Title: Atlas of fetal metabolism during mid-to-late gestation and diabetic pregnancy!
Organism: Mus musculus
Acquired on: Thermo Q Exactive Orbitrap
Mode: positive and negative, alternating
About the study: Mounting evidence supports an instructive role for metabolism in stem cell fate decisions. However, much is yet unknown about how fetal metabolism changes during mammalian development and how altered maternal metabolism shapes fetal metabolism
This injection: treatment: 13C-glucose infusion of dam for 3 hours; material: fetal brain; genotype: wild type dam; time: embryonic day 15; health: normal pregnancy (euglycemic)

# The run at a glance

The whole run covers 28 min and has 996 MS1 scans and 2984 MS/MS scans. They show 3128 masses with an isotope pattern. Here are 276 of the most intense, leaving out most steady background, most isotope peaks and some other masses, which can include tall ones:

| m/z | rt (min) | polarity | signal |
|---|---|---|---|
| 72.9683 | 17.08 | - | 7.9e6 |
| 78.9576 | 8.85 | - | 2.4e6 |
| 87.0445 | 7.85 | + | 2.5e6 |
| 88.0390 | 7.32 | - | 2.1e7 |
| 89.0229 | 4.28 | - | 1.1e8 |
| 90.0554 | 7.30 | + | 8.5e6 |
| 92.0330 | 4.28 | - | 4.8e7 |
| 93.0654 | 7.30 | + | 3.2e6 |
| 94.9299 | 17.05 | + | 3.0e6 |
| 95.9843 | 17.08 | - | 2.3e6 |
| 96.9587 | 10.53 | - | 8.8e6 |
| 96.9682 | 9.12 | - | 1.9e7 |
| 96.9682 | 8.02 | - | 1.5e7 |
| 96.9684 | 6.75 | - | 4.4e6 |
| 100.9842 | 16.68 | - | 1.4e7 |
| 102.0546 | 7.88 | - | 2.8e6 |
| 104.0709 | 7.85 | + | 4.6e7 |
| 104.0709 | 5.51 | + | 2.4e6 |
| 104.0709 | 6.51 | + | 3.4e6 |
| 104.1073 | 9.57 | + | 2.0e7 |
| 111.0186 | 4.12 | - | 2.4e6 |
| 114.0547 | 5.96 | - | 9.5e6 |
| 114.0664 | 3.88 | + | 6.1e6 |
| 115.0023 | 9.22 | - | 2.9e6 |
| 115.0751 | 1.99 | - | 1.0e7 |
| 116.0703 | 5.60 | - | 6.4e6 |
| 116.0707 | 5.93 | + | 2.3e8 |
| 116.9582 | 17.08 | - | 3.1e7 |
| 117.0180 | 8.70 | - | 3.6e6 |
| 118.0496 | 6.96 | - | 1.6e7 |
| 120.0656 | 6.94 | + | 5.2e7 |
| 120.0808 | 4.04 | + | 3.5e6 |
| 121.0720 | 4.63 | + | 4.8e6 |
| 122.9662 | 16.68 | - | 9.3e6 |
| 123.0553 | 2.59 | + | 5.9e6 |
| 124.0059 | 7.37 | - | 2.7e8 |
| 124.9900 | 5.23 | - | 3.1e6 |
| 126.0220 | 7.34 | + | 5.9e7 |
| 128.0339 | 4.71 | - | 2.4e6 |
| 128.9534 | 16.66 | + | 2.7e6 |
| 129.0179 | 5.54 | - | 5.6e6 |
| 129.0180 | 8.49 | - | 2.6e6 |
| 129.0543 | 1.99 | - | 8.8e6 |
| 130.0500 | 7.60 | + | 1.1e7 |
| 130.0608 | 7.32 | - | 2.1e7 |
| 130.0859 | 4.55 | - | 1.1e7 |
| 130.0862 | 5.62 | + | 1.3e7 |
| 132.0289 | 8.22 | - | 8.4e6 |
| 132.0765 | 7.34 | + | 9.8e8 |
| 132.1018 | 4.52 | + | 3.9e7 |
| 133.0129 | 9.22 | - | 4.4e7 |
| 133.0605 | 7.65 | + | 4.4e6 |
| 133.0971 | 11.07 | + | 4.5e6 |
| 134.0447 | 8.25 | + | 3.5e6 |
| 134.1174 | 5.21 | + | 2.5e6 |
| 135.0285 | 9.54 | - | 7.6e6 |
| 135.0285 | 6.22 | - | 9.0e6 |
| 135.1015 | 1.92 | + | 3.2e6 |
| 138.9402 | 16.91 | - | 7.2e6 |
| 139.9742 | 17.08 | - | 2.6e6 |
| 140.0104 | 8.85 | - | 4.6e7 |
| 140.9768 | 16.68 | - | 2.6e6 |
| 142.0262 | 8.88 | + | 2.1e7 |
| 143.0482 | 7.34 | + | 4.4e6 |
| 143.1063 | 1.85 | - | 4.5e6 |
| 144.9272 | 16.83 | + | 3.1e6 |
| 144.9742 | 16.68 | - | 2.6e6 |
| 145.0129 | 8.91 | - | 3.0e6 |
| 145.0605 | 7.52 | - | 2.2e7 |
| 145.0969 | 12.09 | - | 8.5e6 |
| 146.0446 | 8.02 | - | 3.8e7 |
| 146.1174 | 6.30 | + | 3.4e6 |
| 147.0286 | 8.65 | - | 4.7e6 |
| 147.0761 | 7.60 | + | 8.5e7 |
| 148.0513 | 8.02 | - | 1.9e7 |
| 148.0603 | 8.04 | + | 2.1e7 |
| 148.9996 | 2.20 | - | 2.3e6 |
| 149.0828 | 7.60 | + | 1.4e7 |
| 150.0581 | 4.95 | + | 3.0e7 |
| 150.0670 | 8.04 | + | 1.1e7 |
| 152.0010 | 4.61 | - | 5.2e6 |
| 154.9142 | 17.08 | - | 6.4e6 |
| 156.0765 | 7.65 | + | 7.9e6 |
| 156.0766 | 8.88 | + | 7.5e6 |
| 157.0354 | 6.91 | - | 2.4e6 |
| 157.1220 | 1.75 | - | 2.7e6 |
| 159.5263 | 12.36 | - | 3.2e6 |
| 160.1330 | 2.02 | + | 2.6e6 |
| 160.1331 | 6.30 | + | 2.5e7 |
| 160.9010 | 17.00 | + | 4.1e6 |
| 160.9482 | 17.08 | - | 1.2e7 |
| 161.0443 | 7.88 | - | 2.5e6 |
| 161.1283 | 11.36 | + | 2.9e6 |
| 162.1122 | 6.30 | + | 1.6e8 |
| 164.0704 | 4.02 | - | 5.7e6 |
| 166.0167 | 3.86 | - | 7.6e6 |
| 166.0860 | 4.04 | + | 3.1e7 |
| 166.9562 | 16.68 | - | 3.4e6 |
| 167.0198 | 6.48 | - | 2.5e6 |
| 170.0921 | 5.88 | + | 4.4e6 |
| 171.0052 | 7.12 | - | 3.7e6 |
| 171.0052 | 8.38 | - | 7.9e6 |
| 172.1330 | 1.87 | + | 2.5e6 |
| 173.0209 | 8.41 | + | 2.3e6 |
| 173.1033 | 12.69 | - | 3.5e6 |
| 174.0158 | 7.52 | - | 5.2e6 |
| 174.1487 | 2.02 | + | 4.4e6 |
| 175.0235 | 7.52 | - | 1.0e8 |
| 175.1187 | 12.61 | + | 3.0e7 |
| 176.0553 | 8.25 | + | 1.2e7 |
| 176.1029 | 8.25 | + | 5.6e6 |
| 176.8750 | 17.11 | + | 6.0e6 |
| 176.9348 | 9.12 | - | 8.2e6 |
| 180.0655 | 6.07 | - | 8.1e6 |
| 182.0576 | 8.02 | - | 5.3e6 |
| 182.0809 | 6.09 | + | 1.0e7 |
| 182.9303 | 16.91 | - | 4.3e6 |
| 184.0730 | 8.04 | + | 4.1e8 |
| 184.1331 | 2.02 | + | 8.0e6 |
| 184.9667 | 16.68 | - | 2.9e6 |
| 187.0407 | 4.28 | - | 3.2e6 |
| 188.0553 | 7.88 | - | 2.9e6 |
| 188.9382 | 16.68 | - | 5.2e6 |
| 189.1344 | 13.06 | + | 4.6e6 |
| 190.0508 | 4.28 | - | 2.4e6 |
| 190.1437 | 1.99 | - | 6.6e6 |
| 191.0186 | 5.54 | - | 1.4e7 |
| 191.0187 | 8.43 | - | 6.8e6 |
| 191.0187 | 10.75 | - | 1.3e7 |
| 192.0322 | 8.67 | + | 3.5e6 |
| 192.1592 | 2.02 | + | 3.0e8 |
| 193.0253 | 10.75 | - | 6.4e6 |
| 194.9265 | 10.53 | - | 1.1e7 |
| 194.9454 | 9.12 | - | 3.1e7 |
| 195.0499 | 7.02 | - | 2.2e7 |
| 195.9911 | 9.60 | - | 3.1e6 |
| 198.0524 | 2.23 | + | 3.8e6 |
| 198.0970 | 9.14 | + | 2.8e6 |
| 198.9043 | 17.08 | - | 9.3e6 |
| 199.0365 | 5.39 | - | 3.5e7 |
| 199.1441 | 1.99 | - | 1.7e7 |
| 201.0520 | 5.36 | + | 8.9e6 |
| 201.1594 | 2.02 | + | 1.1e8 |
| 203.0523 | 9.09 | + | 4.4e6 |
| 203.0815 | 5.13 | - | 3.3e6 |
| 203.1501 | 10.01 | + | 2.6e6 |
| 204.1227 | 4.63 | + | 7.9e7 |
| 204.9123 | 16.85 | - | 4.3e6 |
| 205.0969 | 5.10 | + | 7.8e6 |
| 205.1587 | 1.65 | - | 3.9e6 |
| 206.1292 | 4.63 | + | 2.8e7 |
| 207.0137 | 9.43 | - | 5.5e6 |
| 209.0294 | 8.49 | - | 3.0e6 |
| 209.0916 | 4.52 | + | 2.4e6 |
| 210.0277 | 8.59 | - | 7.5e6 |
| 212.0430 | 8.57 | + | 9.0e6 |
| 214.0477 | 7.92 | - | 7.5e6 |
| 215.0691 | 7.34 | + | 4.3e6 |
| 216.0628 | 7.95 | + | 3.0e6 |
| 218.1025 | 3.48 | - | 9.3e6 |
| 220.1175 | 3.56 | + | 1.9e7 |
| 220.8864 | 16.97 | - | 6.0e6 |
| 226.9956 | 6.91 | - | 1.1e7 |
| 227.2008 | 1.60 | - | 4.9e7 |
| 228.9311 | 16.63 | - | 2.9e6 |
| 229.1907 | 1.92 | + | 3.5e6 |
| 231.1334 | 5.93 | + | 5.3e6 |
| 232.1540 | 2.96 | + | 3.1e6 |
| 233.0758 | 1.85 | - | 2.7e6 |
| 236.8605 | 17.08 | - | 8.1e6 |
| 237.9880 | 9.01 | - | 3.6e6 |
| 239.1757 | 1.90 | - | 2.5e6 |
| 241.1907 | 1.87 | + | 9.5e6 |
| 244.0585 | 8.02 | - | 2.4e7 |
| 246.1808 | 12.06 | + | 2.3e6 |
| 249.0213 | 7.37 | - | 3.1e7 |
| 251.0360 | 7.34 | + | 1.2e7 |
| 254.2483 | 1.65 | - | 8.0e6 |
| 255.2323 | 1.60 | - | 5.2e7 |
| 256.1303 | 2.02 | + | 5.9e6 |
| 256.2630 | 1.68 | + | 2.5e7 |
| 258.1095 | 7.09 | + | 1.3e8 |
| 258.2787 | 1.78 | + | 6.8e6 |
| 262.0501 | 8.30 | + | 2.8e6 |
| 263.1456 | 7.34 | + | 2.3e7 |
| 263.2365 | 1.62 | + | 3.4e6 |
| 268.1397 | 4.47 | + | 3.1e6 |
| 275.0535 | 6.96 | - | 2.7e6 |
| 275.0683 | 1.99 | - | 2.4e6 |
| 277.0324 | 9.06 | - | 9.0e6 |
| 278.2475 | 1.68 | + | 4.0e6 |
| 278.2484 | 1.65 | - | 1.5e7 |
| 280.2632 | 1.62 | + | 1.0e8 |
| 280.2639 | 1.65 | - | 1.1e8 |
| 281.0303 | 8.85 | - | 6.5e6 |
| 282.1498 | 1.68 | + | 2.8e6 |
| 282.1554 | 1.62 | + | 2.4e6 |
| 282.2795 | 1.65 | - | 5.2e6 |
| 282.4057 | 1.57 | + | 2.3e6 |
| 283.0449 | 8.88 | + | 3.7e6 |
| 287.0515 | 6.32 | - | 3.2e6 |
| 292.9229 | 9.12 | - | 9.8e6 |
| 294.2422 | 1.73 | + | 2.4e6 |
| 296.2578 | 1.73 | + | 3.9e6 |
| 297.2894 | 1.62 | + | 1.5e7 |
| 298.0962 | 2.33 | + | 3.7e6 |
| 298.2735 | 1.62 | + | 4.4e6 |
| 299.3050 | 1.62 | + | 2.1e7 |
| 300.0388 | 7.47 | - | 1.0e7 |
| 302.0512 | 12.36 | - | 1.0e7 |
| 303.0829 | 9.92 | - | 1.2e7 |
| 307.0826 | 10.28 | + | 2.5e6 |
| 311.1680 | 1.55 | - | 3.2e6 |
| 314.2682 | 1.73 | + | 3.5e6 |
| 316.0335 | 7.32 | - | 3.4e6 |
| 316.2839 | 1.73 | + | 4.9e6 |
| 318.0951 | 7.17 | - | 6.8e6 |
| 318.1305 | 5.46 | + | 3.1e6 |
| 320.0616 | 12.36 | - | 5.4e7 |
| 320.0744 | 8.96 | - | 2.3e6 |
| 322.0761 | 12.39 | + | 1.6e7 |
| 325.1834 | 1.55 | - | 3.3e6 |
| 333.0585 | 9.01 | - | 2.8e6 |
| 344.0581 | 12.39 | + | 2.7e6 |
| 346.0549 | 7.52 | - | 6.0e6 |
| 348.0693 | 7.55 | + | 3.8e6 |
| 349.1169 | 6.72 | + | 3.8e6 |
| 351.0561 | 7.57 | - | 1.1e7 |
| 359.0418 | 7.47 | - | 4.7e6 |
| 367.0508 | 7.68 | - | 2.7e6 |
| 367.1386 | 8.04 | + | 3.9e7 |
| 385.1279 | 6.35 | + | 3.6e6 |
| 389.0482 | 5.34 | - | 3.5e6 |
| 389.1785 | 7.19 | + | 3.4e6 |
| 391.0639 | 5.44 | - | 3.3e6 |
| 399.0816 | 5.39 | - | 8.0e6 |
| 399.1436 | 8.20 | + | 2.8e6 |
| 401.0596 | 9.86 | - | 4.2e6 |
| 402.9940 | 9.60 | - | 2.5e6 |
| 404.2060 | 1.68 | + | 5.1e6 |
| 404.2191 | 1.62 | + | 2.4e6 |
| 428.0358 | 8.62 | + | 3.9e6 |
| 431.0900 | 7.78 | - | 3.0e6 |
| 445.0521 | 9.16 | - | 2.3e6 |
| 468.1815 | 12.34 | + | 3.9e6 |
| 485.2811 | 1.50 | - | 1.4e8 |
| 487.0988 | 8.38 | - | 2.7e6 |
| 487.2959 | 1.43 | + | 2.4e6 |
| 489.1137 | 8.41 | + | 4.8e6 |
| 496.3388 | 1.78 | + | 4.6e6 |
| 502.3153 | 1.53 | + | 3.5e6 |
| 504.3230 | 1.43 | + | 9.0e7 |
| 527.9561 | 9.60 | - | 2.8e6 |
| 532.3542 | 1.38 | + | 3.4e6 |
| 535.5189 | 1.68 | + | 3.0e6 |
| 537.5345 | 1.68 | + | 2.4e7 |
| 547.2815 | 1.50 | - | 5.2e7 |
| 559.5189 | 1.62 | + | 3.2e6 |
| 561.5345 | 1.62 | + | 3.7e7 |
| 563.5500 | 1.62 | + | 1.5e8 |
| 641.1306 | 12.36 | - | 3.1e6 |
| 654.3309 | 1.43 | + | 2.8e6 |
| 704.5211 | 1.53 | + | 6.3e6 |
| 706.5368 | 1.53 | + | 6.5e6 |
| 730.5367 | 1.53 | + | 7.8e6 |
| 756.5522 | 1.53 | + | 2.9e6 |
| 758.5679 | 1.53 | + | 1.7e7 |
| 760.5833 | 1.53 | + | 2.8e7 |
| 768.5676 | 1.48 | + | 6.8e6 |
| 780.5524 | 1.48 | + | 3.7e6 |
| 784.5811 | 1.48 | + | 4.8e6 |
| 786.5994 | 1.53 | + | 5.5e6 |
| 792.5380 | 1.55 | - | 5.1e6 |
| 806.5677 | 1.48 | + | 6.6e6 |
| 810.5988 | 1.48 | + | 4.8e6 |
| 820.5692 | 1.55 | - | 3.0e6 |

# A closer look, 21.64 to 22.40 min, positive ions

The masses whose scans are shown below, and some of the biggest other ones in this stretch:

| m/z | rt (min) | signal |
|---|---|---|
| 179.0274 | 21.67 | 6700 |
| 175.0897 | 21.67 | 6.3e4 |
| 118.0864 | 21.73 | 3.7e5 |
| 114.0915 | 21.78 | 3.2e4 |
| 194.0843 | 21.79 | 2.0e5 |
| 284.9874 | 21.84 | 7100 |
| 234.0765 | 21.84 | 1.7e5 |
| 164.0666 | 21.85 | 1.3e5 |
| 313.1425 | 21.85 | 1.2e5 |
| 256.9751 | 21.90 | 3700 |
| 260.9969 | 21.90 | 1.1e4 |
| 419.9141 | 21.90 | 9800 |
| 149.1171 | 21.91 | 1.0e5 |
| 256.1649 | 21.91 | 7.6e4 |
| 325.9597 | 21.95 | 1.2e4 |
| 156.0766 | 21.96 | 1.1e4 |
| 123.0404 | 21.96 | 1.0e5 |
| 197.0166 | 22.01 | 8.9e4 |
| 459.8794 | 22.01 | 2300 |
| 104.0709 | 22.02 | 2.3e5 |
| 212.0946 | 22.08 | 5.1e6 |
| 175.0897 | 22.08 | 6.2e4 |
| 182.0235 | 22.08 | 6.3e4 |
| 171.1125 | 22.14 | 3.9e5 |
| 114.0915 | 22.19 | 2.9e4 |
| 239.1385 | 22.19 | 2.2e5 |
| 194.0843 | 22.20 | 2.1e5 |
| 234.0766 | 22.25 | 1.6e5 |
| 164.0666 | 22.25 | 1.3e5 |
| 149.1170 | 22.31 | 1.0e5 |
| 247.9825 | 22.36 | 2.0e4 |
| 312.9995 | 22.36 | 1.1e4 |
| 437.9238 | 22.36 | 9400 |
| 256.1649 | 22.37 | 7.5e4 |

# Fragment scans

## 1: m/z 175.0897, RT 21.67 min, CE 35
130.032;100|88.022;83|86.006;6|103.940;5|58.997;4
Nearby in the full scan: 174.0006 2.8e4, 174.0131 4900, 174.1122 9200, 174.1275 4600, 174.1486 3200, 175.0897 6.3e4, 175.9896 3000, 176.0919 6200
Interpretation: Tentatively N,N-dimethylmorpholine-4-carbothioamide, CN(C)C(=S)N1CCOCC1 (C7H14N2OS, [M+H]+).
Peaks: 130.032 = C5H8NOS+; 88.022 = C3H6NS+; 86.006 = C3H4NS+
Possible structures for C7H14N2OS [M+H]+ (probability): N,N-dimethylmorpholine-4-carbothioamide, CN(C)C(=S)N1CCOCC1 59%; not listed 41%

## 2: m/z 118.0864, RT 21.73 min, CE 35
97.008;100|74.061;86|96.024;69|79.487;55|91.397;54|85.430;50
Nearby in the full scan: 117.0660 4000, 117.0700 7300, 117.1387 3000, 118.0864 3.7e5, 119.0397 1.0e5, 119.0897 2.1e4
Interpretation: Ion formula C5H12NO2+; adduct and structure open. This scan alone may not settle the call. Some main peaks are unassigned, so the spectrum may be mixed.

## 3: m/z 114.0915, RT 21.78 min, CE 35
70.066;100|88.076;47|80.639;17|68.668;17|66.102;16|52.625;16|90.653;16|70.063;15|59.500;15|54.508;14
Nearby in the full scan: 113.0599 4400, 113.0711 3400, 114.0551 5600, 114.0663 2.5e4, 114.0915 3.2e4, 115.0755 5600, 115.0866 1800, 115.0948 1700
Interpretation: Ion formula C6H12NO+; adduct and structure open.
Peaks: 88.076 = C4H10NO+; 70.066 = C4H8N+
Possible structures for C6H13NO2 [M+H-H2O]+ (probability): 4-(2-Hydroxyethyl)morpholine, OCCN1CCOCC1 26%; not listed 74%

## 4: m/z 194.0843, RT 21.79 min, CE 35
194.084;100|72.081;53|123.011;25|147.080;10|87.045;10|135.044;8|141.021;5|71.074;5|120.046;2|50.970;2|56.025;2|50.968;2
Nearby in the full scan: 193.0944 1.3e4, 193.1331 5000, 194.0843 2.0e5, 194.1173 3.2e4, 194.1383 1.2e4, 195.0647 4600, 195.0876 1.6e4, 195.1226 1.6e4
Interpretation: Ion formula probably C7H16NO3S+.
Peaks: 194.084 = C7H16NO3S+ precursor; 123.011 = C3H7O3S+; 87.045 = C4H7O2+; 72.081 = C4H10N+

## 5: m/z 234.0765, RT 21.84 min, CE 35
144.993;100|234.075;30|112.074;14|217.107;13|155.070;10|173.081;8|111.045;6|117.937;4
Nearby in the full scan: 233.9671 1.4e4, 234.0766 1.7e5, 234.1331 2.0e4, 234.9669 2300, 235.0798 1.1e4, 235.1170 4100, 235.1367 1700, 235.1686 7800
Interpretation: Tentatively C[N+](C)(CCO)CCCS(=O)(=O)[O-] (C7H17NO4S, [M+Na]+). Class: Organic sulfonic acids and derivatives.
Peaks: 234.075 = C7H17NNaO4S+ precursor; 144.993 = C3H6NaO3S+; 112.074 = C4H11NNaO+; 111.045 = C6H7O2+
Possible structures for C7H17NO4S [M+Na]+ (probability): C[N+](C)(CCO)CCCS(=O)(=O)[O-] 59%; not listed 41%

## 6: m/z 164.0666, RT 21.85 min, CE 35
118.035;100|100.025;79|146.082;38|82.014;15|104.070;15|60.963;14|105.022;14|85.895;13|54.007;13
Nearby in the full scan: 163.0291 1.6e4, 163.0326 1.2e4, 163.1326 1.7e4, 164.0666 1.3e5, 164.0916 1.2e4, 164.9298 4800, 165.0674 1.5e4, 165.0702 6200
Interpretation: Reads as magnesium adduct ion (MgC6H10N3O+).

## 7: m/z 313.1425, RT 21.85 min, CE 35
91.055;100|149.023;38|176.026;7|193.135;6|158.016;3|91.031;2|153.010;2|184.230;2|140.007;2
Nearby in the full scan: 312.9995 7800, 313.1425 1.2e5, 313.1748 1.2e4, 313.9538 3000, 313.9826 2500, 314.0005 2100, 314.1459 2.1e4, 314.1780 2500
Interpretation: [M+H]+ of C19H20O4; probably Benzyl butyl phthalate, CCCCOC(=O)c1ccccc1C(=O)OCc1ccccc1 or a near isomer. Class: Benzene and substituted derivatives.
Peaks: 149.023 = C8H5O3+; 91.055 = C7H7+

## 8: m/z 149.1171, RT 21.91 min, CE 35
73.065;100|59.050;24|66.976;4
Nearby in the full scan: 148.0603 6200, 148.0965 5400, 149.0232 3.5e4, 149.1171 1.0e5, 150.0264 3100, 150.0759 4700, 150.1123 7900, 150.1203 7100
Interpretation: Ion formula C7H17O3+; adduct and structure open. Class: Organooxygen compounds.
Peaks: 73.065 = C4H9O+; 59.050 = C3H7O+

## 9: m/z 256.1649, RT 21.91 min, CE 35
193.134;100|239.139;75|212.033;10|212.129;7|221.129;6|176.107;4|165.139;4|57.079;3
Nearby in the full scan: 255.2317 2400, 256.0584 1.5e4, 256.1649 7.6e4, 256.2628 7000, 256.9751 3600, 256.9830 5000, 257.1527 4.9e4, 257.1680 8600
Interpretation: Likely formula C12H18N2O3 ([M+NH4]+, ion C12H22N3O3+).
Peaks: 239.139 = C12H19N2O3+; 221.129 = C12H17N2O2+; 212.129 = C11H18NO3+; 193.134 = C11H17N2O+

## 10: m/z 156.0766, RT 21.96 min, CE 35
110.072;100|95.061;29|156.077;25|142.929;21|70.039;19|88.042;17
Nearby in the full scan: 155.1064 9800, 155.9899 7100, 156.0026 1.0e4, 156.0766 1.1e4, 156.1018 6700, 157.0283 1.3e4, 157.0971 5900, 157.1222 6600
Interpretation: Likely formula C6H9N3O2 ([M+H]+, ion C6H10N3O2+). The spectrum may be mixed.
Peaks: 156.077 = C6H10N3O2+ precursor; 110.072 = C5H8N3+; 95.061 = C5H7N2+
Possible structures for C6H9N3O2 [M+H]+ (probability): histidine, NC(Cc1c[nH]cn1)C(=O)O 32%; 3-(1-Pyrazolyl)-alanine, NC(Cn1cccn1)C(=O)O 10%; not listed 58%

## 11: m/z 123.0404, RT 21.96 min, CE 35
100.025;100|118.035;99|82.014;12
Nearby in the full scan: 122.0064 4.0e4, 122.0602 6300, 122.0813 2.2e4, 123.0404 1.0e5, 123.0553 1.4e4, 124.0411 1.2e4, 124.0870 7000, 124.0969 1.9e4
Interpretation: Reads as magnesium adduct ion (MgC4H7N2O+).

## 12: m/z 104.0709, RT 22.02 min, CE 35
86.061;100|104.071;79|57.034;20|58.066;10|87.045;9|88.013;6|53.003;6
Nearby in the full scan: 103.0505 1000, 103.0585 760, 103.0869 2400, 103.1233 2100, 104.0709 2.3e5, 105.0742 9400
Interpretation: Tentatively 3-aminoisobutanoic acid, CC(CN)C(=O)O (C4H9NO2, [M+H]+).
Peaks: 104.071 = C4H10NO2+ precursor; 87.045 = C4H7O2+; 86.061 = C4H8NO+; 58.066 = C3H8N+; 57.034 = C3H5O+; 53.003 = C3HO+
Possible structures for C4H9NO2 [M+H]+ (probability): 3-aminoisobutanoic acid, CC(CN)C(=O)O 62%; not listed 38%

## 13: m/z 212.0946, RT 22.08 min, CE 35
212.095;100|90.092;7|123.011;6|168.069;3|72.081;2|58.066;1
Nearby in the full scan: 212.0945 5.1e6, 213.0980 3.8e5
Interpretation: Ion formula C7H18NO4S+; adduct and structure open. Class: Organic sulfonic acids and derivatives.
Peaks: 212.095 = C7H18NO4S+ precursor; 168.069 = C5H14NO3S+; 123.011 = C3H7O3S+; 90.092 = C4H12NO+; 72.081 = C4H10N+

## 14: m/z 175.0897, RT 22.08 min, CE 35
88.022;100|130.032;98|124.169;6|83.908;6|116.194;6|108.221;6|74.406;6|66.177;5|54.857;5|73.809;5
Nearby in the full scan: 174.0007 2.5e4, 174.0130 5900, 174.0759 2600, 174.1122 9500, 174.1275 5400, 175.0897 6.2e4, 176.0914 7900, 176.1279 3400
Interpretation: Likely formula C7H14N2OS ([M+H]+, ion C7H15N2OS+).
Peaks: 130.032 = C5H8NOS+; 88.022 = C3H6NS+

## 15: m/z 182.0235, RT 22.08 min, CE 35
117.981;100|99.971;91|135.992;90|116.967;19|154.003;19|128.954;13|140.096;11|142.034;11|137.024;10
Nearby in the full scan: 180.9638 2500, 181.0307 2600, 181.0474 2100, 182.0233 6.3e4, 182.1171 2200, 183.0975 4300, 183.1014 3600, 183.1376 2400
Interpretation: Reads as inorganic or metal-containing ion.

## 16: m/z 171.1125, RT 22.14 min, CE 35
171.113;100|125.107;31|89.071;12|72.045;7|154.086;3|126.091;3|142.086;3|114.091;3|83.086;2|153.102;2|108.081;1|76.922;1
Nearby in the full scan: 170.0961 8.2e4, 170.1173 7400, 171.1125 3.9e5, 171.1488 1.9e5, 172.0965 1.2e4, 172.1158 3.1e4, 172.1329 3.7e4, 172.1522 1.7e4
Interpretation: Ion formula C8H15N2O2+; adduct and structure open.
Peaks: 171.113 = C8H15N2O2+ precursor; 154.086 = C8H12NO2+; 153.102 = C8H13N2O+; 142.086 = C7H12NO2+; 126.091 = C7H12NO+; 125.107 = C7H13N2+; 114.091 = C6H12NO+; 108.081 = C7H10N+; 89.071 = C3H9N2O+; 83.086 = C6H11+; 72.045 = C3H6NO+
Possible structures for C8H14N2O2 [M+H]+ (probability): 1,5-diazecane-2,6-dione, O=C1CCCCNC(=O)CCN1 10%; not listed 90%

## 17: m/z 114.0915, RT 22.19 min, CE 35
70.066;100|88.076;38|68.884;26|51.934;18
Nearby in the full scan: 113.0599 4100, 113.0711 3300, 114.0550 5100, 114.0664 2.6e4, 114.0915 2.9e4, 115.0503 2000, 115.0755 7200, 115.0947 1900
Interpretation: Ion formula C6H12NO+; adduct and structure open.
Peaks: 88.076 = C4H10NO+; 70.066 = C4H8N+
Possible structures for C6H11NO [M+H]+ (probability): 2,4,5-trimethyl-2,5-dihydro-1,3-oxazole, CC1=NC(C)OC1C 14%; not listed 86%

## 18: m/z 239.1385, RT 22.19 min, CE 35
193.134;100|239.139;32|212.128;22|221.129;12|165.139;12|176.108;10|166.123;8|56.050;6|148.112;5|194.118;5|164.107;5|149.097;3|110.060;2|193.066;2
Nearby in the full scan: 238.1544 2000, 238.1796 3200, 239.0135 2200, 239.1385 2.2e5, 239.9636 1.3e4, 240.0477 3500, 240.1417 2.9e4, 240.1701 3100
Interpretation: Ion formula C12H19N2O3+; adduct and structure open. Class: Carboxylic acids and derivatives.
Peaks: 239.139 = C12H19N2O3+ precursor; 221.129 = C12H17N2O2+; 212.128 = C11H18NO3+; 194.118 = C11H16NO2+; 193.134 = C11H17N2O+; 176.108 = C11H14NO+; 166.123 = C10H16NO+; 165.139 = C10H17N2+; 164.107 = C10H14NO+; 148.112 = C10H14N+; 56.050 = C3H6N+
Possible structures for C12H18N2O3 [M+H]+ (probability): O=C(O)C1C2CNCC(C2)C2CCCC(=O)N21 4%; 2-amino-6-(2-formyl-5-methylpyrrol-1-yl)hexanoic acid, Cc1ccc(C=O)n1CCCCC(N)C(=O)O (in silico) 4%; O=C(O)C1CC2(CN1)CC1(CCCC1)NC2=O 3%; not listed 89%

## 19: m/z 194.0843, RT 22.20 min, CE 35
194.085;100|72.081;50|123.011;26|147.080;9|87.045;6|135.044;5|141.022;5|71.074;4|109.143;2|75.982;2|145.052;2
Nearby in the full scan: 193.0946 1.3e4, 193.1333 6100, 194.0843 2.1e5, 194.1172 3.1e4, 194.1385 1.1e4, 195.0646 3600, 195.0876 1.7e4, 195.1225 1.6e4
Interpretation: Ion formula probably C7H16NO3S+.
Peaks: 194.085 = C7H16NO3S+ precursor; 123.011 = C3H7O3S+; 87.045 = C4H7O2+; 72.081 = C4H10N+

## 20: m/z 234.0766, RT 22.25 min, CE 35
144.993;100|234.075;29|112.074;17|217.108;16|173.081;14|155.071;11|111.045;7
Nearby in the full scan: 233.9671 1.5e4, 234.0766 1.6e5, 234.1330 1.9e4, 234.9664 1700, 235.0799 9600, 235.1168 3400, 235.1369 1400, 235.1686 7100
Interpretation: Tentatively C[N+](C)(CCO)CCCS(=O)(=O)[O-] (C7H17NO4S, [M+Na]+). Class: Organic sulfonic acids and derivatives.
Peaks: 234.075 = C7H17NNaO4S+ precursor; 144.993 = C3H6NaO3S+; 112.074 = C4H11NNaO+; 111.045 = C6H7O2+
Possible structures for C7H17NO4S [M+Na]+ (probability): C[N+](C)(CCO)CCCS(=O)(=O)[O-] 59%; not listed 41%

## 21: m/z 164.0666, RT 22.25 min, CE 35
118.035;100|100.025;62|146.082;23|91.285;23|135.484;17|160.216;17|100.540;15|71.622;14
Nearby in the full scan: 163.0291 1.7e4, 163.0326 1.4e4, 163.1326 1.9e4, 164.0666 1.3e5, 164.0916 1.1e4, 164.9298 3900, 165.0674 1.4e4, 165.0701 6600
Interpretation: Reads as magnesium adduct ion (MgC6H10N3O+).

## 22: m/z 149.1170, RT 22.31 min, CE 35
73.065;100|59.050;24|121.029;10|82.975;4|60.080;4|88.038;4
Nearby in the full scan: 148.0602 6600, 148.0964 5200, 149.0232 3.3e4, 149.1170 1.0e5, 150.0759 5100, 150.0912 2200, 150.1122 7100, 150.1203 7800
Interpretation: Likely formula C7H16O3 ([M+H]+, ion C7H17O3+). Class: Organooxygen compounds.
Peaks: 73.065 = C4H9O+; 59.050 = C3H7O+
Possible structures for C7H16O3 [M+H]+ (probability): 1-(1-methoxypropan-2-yloxy)propan-2-ol, COCC(C)OCC(C)O 21%; 2-(2-methoxypropoxy)propan-1-ol, COC(C)COC(C)CO 3%; not listed 76%

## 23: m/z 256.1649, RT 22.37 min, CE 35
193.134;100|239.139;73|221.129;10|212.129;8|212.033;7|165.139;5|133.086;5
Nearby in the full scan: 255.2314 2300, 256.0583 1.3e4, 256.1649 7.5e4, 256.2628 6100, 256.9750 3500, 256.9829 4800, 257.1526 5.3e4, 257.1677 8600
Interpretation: Likely formula C12H18N2O3 ([M+NH4]+, ion C12H22N3O3+).
Peaks: 239.139 = C12H19N2O3+; 221.129 = C12H17N2O2+; 212.129 = C11H18NO3+; 193.134 = C11H17N2O+; 165.139 = C10H17N2+

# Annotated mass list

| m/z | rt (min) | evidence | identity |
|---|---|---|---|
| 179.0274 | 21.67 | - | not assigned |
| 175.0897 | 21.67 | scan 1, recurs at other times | tentatively N,N-dimethylmorpholine-4-carbothioamide, C7H14N2OS [M+H]+ (perhaps background, or a peak's tail) |
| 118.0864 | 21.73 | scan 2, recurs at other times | probably C5H12NO2+ (the spectrum may be mixed) (perhaps background, or a peak's tail) |
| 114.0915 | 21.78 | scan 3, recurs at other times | C6H12NO+ (perhaps background, or a peak's tail) |
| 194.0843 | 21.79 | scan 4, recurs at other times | tentatively C7H16NO3S+ (perhaps background, or a peak's tail) |
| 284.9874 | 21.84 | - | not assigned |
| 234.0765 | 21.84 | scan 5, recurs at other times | tentatively C[N+](C)(CCO)CCCS(=O)(=O)[O-], C7H17NO4S [M+Na]+, usually a lab contaminant (perhaps background, or a peak's tail) |
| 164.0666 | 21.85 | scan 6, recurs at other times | probably a magnesium adduct ion (perhaps background, or a peak's tail) |
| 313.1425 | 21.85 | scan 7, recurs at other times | likely Benzyl butyl phthalate or an isomer, C19H20O4 [M+H]+, usually a lab contaminant (perhaps background, or a peak's tail) |
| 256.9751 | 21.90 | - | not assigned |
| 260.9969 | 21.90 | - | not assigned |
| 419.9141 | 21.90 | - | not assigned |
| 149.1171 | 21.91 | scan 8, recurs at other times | C7H17O3+ (perhaps background, or a peak's tail) |
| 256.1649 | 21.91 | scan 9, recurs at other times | probably C12H18N2O3 [M+NH4]+ (perhaps background, or a peak's tail) |
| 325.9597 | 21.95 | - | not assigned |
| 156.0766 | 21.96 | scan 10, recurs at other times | probably C6H9N3O2 [M+H]+ (the spectrum may be mixed) (perhaps background, or a peak's tail) |
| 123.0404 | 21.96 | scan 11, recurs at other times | probably a magnesium adduct ion (perhaps background, or a peak's tail) |
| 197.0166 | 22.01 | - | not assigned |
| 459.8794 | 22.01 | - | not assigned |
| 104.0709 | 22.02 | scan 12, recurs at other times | tentatively 3-aminoisobutanoic acid, C4H9NO2 [M+H]+ (perhaps background, or a peak's tail) |
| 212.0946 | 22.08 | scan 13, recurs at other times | C7H18NO4S+ (perhaps background, or a peak's tail) |
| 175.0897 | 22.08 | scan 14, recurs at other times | probably C7H14N2OS [M+H]+ (perhaps background, or a peak's tail) |
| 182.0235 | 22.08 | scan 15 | probably an inorganic or metal-containing ion |
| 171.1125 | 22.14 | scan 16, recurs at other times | C8H15N2O2+ (perhaps background, or a peak's tail) |
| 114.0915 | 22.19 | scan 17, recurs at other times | C6H12NO+ (perhaps background, or a peak's tail) |
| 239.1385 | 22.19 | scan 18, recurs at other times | C12H19N2O3+ (perhaps background, or a peak's tail) |
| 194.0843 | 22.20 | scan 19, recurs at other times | tentatively C7H16NO3S+ (perhaps background, or a peak's tail) |
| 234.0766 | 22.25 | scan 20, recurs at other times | tentatively C[N+](C)(CCO)CCCS(=O)(=O)[O-], C7H17NO4S [M+Na]+, usually a lab contaminant (perhaps background, or a peak's tail) |
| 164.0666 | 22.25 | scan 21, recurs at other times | probably a magnesium adduct ion (perhaps background, or a peak's tail) |
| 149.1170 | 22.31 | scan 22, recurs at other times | probably C7H16O3 [M+H]+ (perhaps background, or a peak's tail) |
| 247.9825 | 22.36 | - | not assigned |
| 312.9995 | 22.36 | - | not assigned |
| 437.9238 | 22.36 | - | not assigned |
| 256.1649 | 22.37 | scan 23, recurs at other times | probably C12H18N2O3 [M+NH4]+ (perhaps background, or a peak's tail) |